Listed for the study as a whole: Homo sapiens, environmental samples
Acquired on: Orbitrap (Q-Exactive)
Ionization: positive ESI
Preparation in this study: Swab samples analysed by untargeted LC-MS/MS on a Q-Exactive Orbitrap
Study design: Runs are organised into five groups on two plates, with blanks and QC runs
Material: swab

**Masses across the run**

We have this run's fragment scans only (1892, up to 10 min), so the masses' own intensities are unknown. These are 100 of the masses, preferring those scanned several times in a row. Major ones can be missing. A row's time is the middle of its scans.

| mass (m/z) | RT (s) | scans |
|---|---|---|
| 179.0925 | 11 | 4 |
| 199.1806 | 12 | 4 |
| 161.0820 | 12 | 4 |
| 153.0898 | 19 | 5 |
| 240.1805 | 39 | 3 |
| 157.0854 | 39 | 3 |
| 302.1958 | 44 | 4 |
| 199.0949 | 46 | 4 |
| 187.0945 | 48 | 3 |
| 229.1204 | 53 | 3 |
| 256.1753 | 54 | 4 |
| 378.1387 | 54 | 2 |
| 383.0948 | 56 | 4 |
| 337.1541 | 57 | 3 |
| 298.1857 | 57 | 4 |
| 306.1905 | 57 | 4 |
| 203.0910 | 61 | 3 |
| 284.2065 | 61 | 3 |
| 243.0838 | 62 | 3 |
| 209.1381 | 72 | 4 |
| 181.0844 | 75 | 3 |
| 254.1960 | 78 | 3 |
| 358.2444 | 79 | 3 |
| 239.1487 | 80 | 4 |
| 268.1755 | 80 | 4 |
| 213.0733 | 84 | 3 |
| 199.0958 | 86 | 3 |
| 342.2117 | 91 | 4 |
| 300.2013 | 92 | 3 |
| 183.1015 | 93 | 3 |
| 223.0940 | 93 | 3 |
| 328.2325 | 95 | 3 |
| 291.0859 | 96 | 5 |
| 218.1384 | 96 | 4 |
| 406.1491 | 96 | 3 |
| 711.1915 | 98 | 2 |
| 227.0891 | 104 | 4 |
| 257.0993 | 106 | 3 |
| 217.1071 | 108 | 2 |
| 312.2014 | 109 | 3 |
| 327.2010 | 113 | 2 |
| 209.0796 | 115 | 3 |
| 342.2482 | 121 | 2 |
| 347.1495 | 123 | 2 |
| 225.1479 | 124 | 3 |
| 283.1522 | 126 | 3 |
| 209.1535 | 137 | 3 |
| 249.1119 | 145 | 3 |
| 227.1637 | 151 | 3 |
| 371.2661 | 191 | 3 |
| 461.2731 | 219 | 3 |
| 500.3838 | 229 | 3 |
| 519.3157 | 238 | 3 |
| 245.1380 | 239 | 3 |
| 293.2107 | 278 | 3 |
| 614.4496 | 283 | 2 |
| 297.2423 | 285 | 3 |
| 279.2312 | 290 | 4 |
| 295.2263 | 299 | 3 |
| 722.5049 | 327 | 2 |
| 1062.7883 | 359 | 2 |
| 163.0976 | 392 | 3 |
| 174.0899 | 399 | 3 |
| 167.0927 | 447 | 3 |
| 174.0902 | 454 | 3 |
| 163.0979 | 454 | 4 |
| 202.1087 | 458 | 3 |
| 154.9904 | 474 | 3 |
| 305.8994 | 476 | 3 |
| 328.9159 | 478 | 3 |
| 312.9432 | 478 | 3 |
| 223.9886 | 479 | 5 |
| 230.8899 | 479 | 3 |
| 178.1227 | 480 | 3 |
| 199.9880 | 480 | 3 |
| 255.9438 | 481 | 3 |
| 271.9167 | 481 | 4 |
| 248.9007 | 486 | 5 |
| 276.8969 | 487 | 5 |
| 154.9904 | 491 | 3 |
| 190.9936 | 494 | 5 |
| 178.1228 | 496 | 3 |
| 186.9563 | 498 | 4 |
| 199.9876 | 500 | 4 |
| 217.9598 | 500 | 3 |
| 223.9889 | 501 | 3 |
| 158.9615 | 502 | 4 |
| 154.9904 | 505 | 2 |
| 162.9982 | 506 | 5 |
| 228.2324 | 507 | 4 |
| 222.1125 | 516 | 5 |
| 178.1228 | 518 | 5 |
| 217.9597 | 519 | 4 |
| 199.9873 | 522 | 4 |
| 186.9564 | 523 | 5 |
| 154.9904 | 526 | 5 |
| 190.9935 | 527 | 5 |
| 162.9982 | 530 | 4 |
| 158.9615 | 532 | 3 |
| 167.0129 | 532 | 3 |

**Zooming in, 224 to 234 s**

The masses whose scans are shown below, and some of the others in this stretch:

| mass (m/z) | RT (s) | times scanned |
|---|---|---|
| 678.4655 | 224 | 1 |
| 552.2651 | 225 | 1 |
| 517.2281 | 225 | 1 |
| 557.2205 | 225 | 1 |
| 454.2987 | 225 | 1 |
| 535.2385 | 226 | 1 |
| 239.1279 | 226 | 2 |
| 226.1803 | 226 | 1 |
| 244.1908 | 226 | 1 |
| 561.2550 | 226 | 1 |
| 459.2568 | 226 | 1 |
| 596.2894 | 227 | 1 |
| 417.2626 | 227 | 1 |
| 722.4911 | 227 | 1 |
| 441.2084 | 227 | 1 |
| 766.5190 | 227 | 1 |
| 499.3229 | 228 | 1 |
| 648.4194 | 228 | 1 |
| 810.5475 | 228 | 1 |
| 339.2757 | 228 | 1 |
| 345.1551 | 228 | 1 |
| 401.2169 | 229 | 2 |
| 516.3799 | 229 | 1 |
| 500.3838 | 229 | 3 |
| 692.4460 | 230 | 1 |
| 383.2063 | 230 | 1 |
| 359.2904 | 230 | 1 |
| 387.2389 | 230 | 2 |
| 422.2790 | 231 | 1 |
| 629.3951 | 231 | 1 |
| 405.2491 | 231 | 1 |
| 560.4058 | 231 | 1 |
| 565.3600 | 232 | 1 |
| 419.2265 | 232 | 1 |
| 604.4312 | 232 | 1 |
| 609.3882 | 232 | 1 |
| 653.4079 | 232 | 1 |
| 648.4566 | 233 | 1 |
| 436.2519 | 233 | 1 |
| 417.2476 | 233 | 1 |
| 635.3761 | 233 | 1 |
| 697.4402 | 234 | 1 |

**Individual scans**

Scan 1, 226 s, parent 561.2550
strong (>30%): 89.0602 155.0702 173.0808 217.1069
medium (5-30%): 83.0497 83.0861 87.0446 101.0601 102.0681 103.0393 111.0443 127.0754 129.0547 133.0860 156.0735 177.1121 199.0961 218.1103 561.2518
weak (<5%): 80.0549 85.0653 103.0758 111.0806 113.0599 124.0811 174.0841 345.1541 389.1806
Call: Formula candidates: C26H41O13+ 0.81. If right, neutral C26H40O13, [M+H]+. If C26H41O13+: fragments: 217.1069 C10H17O5+, 199.0961 C10H15O4+, 173.0808 C8H13O4+, 155.0702 C8H11O3+, 129.0547 C6H9O3+, 127.0754 C7H11O2+, 111.0443 C6H7O2+, 103.0393 C4H7O3+, 101.0601 C5H9O2+, 89.0602 C4H9O2+, 87.0446 C4H7O2+, 83.0861 C6H11+, 83.0497 C5H7O+.

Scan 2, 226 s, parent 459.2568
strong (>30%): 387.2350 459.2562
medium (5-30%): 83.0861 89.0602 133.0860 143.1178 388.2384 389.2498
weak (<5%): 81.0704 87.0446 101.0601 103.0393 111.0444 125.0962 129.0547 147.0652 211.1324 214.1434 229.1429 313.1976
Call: Formula candidates: C27H39O4S+ 0.62. If C27H39O4S+: assigned product ions: 387.2350 C24H35O2S+, 229.1429 C12H21O4+, 129.0547 C6H9O3+, 83.0861 C6H11+.

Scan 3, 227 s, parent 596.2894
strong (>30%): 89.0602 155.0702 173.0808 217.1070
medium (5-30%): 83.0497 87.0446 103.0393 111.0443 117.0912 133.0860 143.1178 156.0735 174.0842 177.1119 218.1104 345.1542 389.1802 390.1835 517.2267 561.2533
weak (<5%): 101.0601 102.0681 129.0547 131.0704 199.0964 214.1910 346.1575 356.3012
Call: C26H46NO14+; most likely C26H42O14 as [M+NH4]+. No structure assigned.
Ranked candidates for C26H42O14 [M+NH4]+: O=C(O)CCCCC(=O)OCCOCCOC(=O)CCCCC(=O)OCCOCCOC(=O)CCCCC(=O)O (in silico): 0.19 | none of these: 0.81
Peaks: 83.0497: C5H7O+ | 87.0446: C4H7O2+ | 89.0602: C4H9O2+ | 101.0601: C5H9O2+ | 103.0393: C4H7O3+ | 111.0443: C6H7O2+ | 117.0912: C6H13O2+ | 129.0547: C6H9O3+ | 131.0704: C6H11O3+ | 155.0702: C8H11O3+ | 173.0808: C8H13O4+ | 199.0964: C10H15O4+ | 217.1070: C10H17O5+ | 345.1542: C16H25O8+ | 389.1802: C18H29O9+ | 517.2267: C24H37O12+ | 561.2533: C26H41O13+ (loss of H2O + NH3)

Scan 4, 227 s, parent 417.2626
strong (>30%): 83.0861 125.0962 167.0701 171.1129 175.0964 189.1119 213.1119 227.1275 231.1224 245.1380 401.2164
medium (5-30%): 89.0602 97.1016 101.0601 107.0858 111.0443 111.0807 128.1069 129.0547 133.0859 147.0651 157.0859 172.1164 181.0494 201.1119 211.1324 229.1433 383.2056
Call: Best ion formula, uncertain: C23H38NaO5+. This ion alone may not settle the call.
Peaks: 83.0861: C6H11+ | 97.1016: C7H13+ | 101.0601: C5H9O2+ | 107.0858: C8H11+ | 111.0443: C6H7O2+ | 111.0807: C7H11O+ | 125.0962: C8H13O+ | 129.0547: C6H9O3+ | 147.0651: C6H11O4+ | 157.0859: C8H13O3+ | 167.0701: C9H11O3+ | 175.0964: C8H15O4+ | 181.0494: C9H9O4+ | 189.1119: C9H17O4+ | 201.1119: C10H17O4+ | 211.1324: C12H19O3+ | 213.1119: C11H17O4+ | 227.1275: C12H19O4+ (loss of C11H19NaO) | 229.1433: C12H21O4+ (loss of C11H17NaO) | 231.1224: C11H19O5+ (loss of C12H19Na) | 245.1380: C12H21O5+ (loss of C11H17Na)

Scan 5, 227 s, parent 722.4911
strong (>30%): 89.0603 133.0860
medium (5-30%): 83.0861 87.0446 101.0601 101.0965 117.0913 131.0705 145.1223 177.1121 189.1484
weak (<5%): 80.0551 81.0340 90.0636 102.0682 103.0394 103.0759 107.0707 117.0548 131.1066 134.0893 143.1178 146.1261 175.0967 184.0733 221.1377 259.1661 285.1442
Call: Small ions: 131.0705 C6H11O3+, 117.0913 C6H13O2+, 101.0965 C6H13O+, 101.0601 C5H9O2+, 89.0603 C4H9O2+, 87.0446 C4H7O2+, 83.0861 C6H11+.

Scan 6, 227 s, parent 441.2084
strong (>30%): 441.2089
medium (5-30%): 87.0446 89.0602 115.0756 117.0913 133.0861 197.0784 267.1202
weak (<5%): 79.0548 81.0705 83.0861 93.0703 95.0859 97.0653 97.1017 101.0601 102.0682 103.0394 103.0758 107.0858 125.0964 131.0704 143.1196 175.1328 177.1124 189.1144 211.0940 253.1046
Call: Best ion formula, uncertain: C20H34NaO9+.
Peaks: 79.0548: C6H7+ | 81.0705: C6H9+ | 83.0861: C6H11+ | 87.0446: C4H7O2+ | 89.0602: C4H9O2+ | 93.0703: C7H9+ | 95.0859: C7H11+ | 97.0653: C6H9O+ | 97.1017: C7H13+ | 101.0601: C5H9O2+ | 103.0394: C4H7O3+ | 103.0758: C5H11O2+ | 107.0858: C8H11+ | 115.0756: C6H11O2+ | 117.0913: C6H13O2+ | 125.0964: C8H13O+ | 131.0704: C6H11O3+ | 175.1328: C9H19O3+ | 197.0784: C8H14NaO4+ | 211.0940: C9H16NaO4+ | 253.1046: C11H18NaO5+ (loss of C9H16O4) | 267.1202: C12H20NaO5+ (loss of C8H14O4) | 441.2089: C20H34NaO9+ precursor

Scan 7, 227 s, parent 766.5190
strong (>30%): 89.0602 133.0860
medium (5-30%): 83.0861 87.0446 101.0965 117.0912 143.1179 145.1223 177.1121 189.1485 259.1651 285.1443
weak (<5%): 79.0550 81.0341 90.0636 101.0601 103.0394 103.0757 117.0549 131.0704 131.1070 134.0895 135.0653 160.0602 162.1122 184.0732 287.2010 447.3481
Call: Small ions: 117.0912 C6H13O2+, 101.0965 C6H13O+, 89.0602 C4H9O2+, 87.0446 C4H7O2+, 83.0861 C6H11+.

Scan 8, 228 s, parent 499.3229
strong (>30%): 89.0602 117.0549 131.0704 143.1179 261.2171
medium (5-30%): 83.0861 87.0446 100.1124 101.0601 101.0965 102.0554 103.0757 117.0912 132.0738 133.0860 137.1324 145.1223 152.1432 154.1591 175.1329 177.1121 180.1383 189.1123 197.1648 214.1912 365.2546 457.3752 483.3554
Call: Small ions: 154.1591 C10H20N+, 152.1432 C10H18N+, 137.1324 C10H17+, 131.0704 C6H11O3+, 117.0912 C6H13O2+, 117.0549 C5H9O3+, 103.0757 C5H11O2+, 102.0554 C4H8NO2+, 101.0965 C6H13O+, 101.0601 C5H9O2+, 100.1124 C6H14N+, 89.0602 C4H9O2+, 87.0446 C4H7O2+, 83.0861 C6H11+.

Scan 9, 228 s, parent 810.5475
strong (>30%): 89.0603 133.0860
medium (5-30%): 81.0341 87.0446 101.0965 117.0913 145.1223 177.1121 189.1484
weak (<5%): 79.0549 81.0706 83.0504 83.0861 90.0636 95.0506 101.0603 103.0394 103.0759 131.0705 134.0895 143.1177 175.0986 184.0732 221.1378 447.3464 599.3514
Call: Small ions: 117.0913 C6H13O2+, 101.0965 C6H13O+, 89.0603 C4H9O2+, 87.0446 C4H7O2+, 81.0341 C5H5O+.

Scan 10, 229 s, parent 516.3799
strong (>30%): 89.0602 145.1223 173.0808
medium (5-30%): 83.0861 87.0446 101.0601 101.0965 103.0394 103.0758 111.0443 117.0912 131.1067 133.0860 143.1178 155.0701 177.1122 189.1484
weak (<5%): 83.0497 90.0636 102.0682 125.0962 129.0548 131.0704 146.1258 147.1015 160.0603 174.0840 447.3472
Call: Small ions: 117.0912 C6H13O2+, 111.0443 C6H7O2+, 103.0758 C5H11O2+, 103.0394 C4H7O3+, 101.0965 C6H13O+, 101.0601 C5H9O2+, 89.0602 C4H9O2+, 87.0446 C4H7O2+, 83.0861 C6H11+.

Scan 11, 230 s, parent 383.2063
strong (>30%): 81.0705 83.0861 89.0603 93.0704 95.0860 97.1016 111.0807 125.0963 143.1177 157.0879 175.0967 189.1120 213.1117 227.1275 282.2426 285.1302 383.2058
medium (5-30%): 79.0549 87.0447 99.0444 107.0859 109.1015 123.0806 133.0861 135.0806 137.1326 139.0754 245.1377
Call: Best ion formula, uncertain: C20H31O7+. This ion alone may not settle the call.
Peaks: 79.0549: C6H7+ | 81.0705: C6H9+ | 83.0861: C6H11+ | 87.0447: C4H7O2+ | 89.0603: C4H9O2+ | 93.0704: C7H9+ | 95.0860: C7H11+ | 97.1016: C7H13+ | 99.0444: C5H7O2+ | 107.0859: C8H11+ | 109.1015: C8H13+ | 111.0807: C7H11O+ | 123.0806: C8H11O+ | 125.0963: C8H13O+ | 135.0806: C9H11O+ | 137.1326: C10H17+ | 139.0754: C8H11O2+ | 175.0967: C8H15O4+ | 189.1120: C9H17O4+ (loss of C11H14O3) | 213.1117: C11H17O4+ (loss of C9H14O3) | 227.1275: C12H19O4+ (loss of C8H12O3) | 245.1377: C12H21O5+ (loss of C8H10O2) | 383.2058: C20H31O7+ precursor

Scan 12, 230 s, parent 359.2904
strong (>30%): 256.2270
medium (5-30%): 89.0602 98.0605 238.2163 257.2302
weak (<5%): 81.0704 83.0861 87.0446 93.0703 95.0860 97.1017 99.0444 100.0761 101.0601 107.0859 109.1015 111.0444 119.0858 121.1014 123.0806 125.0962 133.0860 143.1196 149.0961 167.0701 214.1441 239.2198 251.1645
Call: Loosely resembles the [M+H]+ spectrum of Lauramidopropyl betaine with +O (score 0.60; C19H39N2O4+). Formula candidates: C19H39N2O4+ 0.45. Small ions: 98.0605 C5H8NO+, 89.0602 C4H9O2+.

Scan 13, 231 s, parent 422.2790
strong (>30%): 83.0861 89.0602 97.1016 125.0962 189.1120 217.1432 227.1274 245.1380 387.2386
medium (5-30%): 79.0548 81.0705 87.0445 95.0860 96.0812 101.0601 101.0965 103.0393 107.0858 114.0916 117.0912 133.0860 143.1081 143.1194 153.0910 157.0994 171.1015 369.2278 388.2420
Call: Small ions: 125.0962 C8H13O+, 117.0912 C6H13O2+, 114.0916 C6H12NO+, 107.0858 C8H11+, 103.0393 C4H7O3+, 101.0965 C6H13O+, 101.0601 C5H9O2+, 97.1016 C7H13+, 96.0812 C6H10N+, 95.0860 C7H11+, 89.0602 C4H9O2+, 87.0445 C4H7O2+, 83.0861 C6H11+, 81.0705 C6H9+, 79.0548 C6H7+.

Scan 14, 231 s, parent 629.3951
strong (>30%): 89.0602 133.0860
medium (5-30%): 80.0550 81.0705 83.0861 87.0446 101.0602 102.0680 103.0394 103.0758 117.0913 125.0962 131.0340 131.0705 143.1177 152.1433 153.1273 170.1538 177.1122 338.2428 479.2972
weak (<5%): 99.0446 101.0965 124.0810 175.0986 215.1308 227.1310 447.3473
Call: Small ions: 152.1433 C10H18N+, 131.0705 C6H11O3+, 125.0962 C8H13O+, 117.0913 C6H13O2+, 103.0758 C5H11O2+, 103.0394 C4H7O3+, 101.0602 C5H9O2+, 89.0602 C4H9O2+, 87.0446 C4H7O2+, 83.0861 C6H11+, 81.0705 C6H9+.

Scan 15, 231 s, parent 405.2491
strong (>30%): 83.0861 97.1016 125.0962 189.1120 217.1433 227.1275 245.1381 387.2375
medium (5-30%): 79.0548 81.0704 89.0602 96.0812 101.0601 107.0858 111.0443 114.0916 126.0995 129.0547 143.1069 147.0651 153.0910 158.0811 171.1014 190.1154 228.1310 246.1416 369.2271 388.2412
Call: Best ion formula, uncertain: C20H37O8+.
Peaks: 79.0548: C6H7+ | 81.0704: C6H9+ | 83.0861: C6H11+ | 89.0602: C4H9O2+ | 97.1016: C7H13+ | 101.0601: C5H9O2+ | 107.0858: C8H11+ | 111.0443: C6H7O2+ | 125.0962: C8H13O+ | 129.0547: C6H9O3+ | 143.1069: C8H15O2+ | 147.0651: C6H11O4+ | 153.0910: C9H13O2+ | 171.1014: C9H15O3+ | 189.1120: C9H17O4+ | 217.1433: C11H21O4+ (loss of C9H16O4) | 227.1275: C12H19O4+ (loss of C8H18O4) | 245.1381: C12H21O5+ (loss of C8H16O3) | 369.2271: C20H33O6+ (loss of 2 H2O) | 387.2375: C20H35O7+ (loss of H2O)

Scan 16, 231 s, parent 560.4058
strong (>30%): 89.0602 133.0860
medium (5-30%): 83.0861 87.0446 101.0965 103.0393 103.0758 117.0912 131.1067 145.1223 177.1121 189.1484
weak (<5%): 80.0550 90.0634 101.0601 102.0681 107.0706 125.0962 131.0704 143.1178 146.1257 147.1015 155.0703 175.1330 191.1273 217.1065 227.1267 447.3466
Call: Formula candidates: C30H59NO6P+ 0.45. Small ions: 117.0912 C6H13O2+, 103.0758 C5H11O2+, 103.0393 C4H7O3+, 101.0965 C6H13O+, 89.0602 C4H9O2+, 87.0446 C4H7O2+, 83.0861 C6H11+.

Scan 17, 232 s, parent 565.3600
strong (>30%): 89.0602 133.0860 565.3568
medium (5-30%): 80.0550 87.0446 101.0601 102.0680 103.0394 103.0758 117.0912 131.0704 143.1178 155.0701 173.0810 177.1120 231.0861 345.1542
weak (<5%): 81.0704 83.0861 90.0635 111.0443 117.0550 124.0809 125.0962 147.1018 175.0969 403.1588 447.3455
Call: Formula candidates: C27H54N2O8P+ 0.27. Small ions: 131.0704 C6H11O3+, 125.0962 C8H13O+, 117.0912 C6H13O2+, 103.0758 C5H11O2+, 103.0394 C4H7O3+, 101.0601 C5H9O2+, 89.0602 C4H9O2+, 87.0446 C4H7O2+, 83.0861 C6H11+.

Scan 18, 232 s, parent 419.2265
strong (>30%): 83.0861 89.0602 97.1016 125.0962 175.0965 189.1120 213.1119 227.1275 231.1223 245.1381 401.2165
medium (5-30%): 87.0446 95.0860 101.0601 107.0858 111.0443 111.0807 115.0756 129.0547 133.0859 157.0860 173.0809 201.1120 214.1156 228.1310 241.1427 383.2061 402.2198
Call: Best ion formula, uncertain: C20H35O9+.
Peaks: 83.0861: C6H11+ | 87.0446: C4H7O2+ | 89.0602: C4H9O2+ | 95.0860: C7H11+ | 97.1016: C7H13+ | 101.0601: C5H9O2+ | 107.0858: C8H11+ | 111.0443: C6H7O2+ | 111.0807: C7H11O+ | 115.0756: C6H11O2+ | 125.0962: C8H13O+ | 129.0547: C6H9O3+ | 157.0860: C8H13O3+ | 173.0809: C8H13O4+ | 175.0965: C8H15O4+ | 189.1120: C9H17O4+ | 201.1120: C10H17O4+ | 213.1119: C11H17O4+ | 227.1275: C12H19O4+ (loss of C8H16O5) | 231.1223: C11H19O5+ (loss of C9H16O4) | 241.1427: C13H21O4+ (loss of C7H14O5) | 245.1381: C12H21O5+ (loss of C8H14O4) | 383.2061: C20H31O7+ (loss of 2 H2O) | 401.2165: C20H33O8+ (loss of H2O)

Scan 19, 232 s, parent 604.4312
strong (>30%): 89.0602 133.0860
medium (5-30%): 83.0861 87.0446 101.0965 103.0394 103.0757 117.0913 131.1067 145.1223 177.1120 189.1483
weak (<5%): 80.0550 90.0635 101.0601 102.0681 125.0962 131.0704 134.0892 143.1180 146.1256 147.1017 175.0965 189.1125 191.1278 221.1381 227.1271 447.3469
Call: Formula candidates: C32H63NO7P+ 0.21. Small ions: 117.0913 C6H13O2+, 103.0757 C5H11O2+, 103.0394 C4H7O3+, 101.0965 C6H13O+, 89.0602 C4H9O2+, 87.0446 C4H7O2+, 83.0861 C6H11+.

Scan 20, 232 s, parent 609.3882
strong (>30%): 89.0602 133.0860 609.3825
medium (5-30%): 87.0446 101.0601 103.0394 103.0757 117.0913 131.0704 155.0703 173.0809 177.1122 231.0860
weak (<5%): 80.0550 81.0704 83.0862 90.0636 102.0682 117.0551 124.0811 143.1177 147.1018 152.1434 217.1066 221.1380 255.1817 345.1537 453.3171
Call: [M+NH4]+ of C26H54O14; best candidate, uncertain: HO-PEG13-OH, OCCOCCOCCOCCOCCOCCOCCOCCOCCOCCOCCOCCOCCO. What was isolated is the M+1 isotope of that ion.

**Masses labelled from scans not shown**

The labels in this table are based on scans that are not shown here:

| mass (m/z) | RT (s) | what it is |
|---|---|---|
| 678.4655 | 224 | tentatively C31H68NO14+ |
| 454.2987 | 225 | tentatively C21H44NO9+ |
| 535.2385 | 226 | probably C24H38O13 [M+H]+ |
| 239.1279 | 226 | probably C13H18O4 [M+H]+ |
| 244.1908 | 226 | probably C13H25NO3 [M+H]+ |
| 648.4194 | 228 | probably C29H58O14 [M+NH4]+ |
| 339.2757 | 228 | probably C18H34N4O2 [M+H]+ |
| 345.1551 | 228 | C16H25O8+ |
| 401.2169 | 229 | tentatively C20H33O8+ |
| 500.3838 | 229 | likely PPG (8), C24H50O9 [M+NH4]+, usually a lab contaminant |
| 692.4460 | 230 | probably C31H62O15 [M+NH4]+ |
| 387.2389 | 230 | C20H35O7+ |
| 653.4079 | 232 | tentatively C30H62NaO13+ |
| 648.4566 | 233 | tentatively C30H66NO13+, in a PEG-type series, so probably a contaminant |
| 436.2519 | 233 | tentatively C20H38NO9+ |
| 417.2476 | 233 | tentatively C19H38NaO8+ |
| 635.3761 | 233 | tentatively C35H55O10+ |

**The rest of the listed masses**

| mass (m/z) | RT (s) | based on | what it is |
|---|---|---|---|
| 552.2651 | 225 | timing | probably [M+NH4]+ of the molecule that gives 535.2385 (C24H38O13) |
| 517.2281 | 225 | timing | probably [M+H-H2O]+ of the molecule that gives 535.2385 (C24H38O13) |
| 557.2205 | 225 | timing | probably [M+Na]+ of the molecule that gives 535.2385 (C24H38O13) |
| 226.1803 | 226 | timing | probably [M+H-H2O]+ of the molecule that gives 244.1908 (C13H25NO3) |
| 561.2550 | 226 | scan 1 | unassigned |
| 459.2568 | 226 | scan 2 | unassigned |
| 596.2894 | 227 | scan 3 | probably C26H42O14 [M+NH4]+ |
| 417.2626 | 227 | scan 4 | tentatively C23H38NaO5+ |
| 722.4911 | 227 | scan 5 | unassigned |
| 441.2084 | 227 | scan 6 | tentatively C20H34NaO9+ |
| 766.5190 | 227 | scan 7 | unassigned |
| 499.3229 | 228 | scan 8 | unassigned |
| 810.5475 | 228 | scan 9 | unassigned |
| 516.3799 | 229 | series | probably a PEG-type polymer or detergent, in a series 44.026 Da apart in neutral mass |
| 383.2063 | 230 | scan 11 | tentatively C20H31O7+ |
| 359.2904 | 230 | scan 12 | unassigned |
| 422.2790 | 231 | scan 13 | unassigned |
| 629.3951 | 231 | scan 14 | unassigned |
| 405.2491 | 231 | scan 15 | tentatively C20H37O8+ |
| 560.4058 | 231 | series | probably a PEG-type polymer or detergent, in a series 44.026 Da apart in neutral mass |
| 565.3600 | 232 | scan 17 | unassigned |
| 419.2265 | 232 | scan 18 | tentatively C20H35O9+ |
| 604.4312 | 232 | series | probably a PEG-type polymer or detergent, in a series 44.026 Da apart in neutral mass |
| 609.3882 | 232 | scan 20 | perhaps an isotope peak of C26H58NO14+ |
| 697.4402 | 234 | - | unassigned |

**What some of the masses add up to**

- At 226 s, 4 masses probably come from one molecule, C24H38O13: 535.2385 [M+H]+, 557.2205 [M+Na]+, 552.2651 [M+NH4]+ and 517.2281 [M+H-H2O]+.
- At 226 s, 2 masses probably come from one molecule, C13H25NO3: 244.1908 [M+H]+ and 226.1803 [M+H-H2O]+.